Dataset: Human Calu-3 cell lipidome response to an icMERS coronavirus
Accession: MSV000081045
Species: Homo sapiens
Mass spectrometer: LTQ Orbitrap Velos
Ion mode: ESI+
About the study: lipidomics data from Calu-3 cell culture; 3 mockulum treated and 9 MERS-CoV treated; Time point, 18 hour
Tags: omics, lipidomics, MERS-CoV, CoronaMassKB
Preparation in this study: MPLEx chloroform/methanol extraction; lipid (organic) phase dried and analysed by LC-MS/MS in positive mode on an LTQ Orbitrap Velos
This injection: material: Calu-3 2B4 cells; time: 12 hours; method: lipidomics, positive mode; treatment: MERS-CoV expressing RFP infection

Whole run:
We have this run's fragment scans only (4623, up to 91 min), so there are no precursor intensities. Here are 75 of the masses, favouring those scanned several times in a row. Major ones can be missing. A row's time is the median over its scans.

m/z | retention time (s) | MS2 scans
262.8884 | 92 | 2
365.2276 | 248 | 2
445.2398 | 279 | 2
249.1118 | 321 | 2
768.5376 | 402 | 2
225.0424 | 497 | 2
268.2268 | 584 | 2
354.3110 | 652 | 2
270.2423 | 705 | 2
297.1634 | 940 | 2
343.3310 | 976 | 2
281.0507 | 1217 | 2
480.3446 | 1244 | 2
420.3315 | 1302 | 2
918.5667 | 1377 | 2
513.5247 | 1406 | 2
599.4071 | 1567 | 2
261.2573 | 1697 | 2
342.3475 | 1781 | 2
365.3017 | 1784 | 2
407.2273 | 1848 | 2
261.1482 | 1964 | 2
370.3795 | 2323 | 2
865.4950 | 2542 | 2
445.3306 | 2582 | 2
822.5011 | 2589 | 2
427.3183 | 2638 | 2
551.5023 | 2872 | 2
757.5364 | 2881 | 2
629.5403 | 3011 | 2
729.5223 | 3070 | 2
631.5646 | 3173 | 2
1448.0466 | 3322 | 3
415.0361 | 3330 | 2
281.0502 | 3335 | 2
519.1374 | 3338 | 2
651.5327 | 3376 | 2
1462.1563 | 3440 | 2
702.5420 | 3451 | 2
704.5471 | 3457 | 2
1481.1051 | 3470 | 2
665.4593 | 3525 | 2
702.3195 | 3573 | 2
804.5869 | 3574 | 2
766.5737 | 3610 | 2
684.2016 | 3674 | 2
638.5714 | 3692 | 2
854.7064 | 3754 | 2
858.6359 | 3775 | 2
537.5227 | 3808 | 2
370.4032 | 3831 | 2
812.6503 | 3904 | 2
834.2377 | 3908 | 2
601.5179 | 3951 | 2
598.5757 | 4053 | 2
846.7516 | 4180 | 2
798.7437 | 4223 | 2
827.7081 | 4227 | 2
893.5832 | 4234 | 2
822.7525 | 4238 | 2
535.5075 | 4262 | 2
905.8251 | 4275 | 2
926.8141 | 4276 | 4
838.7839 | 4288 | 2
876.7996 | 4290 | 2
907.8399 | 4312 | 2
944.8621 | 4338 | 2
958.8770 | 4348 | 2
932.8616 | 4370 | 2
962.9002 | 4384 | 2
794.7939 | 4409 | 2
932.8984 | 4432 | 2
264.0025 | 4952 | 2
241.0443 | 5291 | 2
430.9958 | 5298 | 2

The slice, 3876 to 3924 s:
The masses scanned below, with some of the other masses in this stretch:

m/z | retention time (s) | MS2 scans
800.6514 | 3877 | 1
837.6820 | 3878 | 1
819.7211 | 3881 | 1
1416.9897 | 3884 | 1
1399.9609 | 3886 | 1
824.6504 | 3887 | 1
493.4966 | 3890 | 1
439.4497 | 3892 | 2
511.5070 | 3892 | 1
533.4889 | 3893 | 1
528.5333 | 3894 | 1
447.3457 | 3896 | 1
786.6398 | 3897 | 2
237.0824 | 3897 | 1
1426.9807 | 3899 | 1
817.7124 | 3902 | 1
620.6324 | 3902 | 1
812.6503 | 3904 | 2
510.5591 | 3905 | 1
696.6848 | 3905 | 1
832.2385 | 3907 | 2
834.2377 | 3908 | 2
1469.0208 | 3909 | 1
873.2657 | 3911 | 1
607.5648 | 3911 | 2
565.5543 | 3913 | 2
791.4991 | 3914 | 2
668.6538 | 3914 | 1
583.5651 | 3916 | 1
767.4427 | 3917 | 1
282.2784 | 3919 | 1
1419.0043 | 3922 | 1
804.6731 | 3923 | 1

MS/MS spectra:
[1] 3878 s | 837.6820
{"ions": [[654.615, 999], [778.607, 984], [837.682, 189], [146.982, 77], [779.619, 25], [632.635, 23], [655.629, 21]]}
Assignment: Probably SM 42:1;O2, C47H95N2O6P, as [M+Na]+.
Annotated peaks:
  837.682: C47H95N2NaO6P+ (precursor)
  778.607: C44H86NNaO6P+ loss of C3H9N
  146.982: C2H5NaO4P+

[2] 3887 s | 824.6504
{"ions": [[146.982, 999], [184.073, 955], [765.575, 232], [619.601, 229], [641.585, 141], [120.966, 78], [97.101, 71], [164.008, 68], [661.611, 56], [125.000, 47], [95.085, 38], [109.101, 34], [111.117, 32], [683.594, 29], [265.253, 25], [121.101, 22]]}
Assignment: Tentative composition C46H92NNaO7P+. Class: Glycerophospholipids.
Annotated peaks:
  765.575: C43H83NaO7P+ loss of C3H9N
  164.008: C2H8NNaO4P+
  146.982: C2H5NaO4P+
  97.101: C7H13+

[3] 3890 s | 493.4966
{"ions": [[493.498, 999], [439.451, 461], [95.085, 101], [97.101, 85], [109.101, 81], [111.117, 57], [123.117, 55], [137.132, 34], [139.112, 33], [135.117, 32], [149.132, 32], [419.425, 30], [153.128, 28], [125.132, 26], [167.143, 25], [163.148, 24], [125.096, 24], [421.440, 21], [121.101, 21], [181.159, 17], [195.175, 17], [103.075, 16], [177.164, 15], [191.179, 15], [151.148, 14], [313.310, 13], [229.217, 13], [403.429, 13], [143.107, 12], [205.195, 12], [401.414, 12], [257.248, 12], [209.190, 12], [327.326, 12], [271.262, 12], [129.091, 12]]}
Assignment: Tentative composition C33H65O2+. A better scan would help confirm this.
Annotated peaks:
  493.498: C33H65O2+ (precursor)
  439.451: C29H59O2+ loss of C4H6
  421.440: C29H57O+ loss of C4H8O
  419.425: C29H55O+ loss of C4H10O
  167.143: C11H19O+
  163.148: C12H19+
  153.128: C10H17O+
  149.132: C11H17+
  139.112: C9H15O+
  137.132: C10H17+
  135.117: C10H15+
  125.132: C9H17+
  125.096: C8H13O+
  123.117: C9H15+
  121.101: C9H13+
  111.117: C8H15+
  109.101: C8H13+
  97.101: C7H13+
  95.085: C7H11+

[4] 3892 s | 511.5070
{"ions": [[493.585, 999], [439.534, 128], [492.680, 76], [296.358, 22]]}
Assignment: Reads as inorganic or metal-containing ion.

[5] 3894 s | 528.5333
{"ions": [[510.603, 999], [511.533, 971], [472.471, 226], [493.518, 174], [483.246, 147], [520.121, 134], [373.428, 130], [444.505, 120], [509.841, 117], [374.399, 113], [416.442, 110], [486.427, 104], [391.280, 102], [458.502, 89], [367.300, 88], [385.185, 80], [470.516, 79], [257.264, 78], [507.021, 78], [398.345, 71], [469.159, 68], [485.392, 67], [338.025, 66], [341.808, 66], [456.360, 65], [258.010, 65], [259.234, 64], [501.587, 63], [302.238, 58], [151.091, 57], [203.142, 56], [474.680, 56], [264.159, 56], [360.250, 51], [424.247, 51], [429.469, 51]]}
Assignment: Tentative composition C33H70NO3+. A better scan would help confirm this.

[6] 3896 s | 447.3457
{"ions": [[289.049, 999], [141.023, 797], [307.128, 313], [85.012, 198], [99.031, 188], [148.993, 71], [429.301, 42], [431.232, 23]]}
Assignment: Tentative composition C28H47O4+. A better scan would help confirm this. Some main peaks are unassigned, so the spectrum may be mixed.

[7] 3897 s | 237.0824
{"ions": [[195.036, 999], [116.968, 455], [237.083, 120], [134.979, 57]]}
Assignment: Reads as inorganic or metal-containing ion.

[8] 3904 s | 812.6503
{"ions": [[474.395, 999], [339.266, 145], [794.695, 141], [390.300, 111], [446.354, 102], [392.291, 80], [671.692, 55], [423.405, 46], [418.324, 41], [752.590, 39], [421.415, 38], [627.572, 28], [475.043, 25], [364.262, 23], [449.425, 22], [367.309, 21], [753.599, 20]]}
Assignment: C47H91NO7P+; most likely C47H90NO7P as [M+H]+. No structure assigned. Class: Glycerophospholipids. A better scan would help confirm this.
Annotated peaks:
  474.395: C30H52NO3+
  392.291: C20H43NO4P+
  390.300: C24H40NO3+
  339.266: C17H40O4P+

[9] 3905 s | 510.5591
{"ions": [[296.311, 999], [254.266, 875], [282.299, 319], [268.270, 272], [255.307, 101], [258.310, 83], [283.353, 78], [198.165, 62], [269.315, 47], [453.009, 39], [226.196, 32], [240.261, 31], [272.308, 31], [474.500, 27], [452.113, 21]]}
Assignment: Tentative composition C34H72NO+. A better scan would help confirm this. Some main peaks are unassigned, so the spectrum may be mixed.

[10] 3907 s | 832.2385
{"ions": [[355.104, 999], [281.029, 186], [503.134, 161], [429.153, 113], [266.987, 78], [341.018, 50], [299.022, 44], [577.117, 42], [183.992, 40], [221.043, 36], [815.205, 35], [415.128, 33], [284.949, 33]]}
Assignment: Reads as siloxane background ion. A better scan would help confirm this.

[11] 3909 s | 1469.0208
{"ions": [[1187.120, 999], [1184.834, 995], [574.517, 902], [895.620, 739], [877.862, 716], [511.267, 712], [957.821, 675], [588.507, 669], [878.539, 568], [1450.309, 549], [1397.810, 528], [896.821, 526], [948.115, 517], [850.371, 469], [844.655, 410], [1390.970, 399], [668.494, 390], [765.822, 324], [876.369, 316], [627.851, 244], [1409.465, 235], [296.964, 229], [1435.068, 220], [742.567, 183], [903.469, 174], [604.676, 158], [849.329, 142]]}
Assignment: Tentative composition C81H148NO17P2+.

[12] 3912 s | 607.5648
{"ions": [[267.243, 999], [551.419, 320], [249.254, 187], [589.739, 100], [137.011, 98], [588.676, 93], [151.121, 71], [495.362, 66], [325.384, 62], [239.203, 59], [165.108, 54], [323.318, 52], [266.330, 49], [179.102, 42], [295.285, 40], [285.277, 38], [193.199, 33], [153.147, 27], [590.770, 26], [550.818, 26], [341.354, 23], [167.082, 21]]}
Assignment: Composition C39H75O4+; not identified further. A better scan would help confirm this.

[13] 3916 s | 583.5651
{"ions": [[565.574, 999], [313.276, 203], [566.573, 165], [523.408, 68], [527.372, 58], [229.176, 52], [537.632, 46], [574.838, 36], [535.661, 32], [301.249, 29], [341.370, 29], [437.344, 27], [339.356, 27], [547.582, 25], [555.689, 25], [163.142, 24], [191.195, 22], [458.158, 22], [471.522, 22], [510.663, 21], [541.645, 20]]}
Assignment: Tentative composition C37H75O4+. A better scan would help confirm this.

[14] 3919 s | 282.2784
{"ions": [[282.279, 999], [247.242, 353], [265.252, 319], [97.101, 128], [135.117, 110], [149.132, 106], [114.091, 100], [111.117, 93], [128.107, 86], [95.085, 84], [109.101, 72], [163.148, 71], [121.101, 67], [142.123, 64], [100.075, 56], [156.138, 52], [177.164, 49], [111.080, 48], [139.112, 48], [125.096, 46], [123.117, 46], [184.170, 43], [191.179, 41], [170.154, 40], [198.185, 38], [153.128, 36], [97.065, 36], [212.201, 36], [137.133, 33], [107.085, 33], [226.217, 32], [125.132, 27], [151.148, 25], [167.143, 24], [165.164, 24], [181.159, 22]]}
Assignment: A weak lead: FA 18:1 amide, C18H35NO, [M+H]+.
Annotated peaks:
  282.279: C18H36NO+ (precursor)
  265.252: C18H33O+ loss of NH3
  247.242: C18H31+ loss of H2O + NH3
  226.217: C14H28NO+ loss of C4H8
  212.201: C13H26NO+ loss of C5H10
  198.185: C12H24NO+ loss of C6H12
  184.170: C11H22NO+ loss of C7H14
  181.159: C12H21O+
  170.154: C10H20NO+
  167.143: C11H19O+
  165.164: C12H21+
  156.138: C9H18NO+
  153.128: C10H17O+
  151.148: C11H19+
  149.132: C11H17+
  142.123: C8H16NO+
  139.112: C9H15O+
  137.133: C10H17+
  135.117: C10H15+
  128.107: C7H14NO+
  125.132: C9H17+
  125.096: C8H13O+
  123.117: C9H15+
  121.101: C9H13+
  114.091: C6H12NO+
  111.117: C8H15+
  111.080: C7H11O+
  109.101: C8H13+
  107.085: C8H11+
  100.075: C5H10NO+
  97.101: C7H13+
  97.065: C6H9O+
  95.085: C7H11+

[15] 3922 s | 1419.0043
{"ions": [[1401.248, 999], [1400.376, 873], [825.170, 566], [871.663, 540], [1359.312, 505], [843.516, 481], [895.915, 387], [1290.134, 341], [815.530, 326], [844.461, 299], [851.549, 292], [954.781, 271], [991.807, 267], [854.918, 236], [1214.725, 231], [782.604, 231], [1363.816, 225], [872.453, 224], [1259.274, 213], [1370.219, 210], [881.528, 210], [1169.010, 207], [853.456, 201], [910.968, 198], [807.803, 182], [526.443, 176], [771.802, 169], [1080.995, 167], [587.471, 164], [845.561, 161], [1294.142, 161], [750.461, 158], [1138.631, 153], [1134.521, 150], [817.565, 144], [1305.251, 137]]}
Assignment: Tentative composition C77H146NO17P2+. Some main peaks are unassigned, so the spectrum may be mixed.

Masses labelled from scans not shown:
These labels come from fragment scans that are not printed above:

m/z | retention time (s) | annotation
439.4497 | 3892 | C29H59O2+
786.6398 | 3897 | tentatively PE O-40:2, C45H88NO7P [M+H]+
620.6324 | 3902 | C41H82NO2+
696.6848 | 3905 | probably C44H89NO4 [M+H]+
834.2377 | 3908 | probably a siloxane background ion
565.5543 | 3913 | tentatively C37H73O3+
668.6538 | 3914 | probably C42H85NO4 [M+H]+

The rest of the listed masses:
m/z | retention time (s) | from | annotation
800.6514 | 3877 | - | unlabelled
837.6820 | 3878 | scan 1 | likely SM 42:1;O2, C47H95N2O6P [M+Na]+
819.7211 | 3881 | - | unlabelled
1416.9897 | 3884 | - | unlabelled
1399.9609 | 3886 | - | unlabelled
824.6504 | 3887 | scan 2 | tentatively C46H92NNaO7P+
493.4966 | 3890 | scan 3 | tentatively C33H65O2+
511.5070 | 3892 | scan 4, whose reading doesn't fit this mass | unlabelled
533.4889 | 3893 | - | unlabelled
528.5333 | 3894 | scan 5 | tentatively C33H70NO3+
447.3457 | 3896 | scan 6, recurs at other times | tentatively C28H47O4+ (the spectrum may be mixed) (perhaps background, or a peak's tail)
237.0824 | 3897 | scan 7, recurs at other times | probably an inorganic or metal-containing ion (perhaps background, or a peak's tail)
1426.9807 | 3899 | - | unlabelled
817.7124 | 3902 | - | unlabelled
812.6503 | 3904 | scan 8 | probably C47H90NO7P [M+H]+
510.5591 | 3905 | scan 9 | tentatively C34H72NO+ (the spectrum may be mixed)
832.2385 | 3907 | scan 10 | probably a siloxane background ion
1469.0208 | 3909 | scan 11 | tentatively C81H148NO17P2+
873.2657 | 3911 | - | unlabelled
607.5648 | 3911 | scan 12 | probably C39H75O4+
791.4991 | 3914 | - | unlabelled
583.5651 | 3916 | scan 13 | tentatively C37H75O4+
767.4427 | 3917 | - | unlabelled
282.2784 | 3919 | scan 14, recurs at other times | tentatively FA 18:1 amide, C18H35NO [M+H]+, usually a lab contaminant (perhaps background, or a peak's tail)
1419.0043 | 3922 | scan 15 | tentatively C77H146NO17P2+ (the spectrum may be mixed)
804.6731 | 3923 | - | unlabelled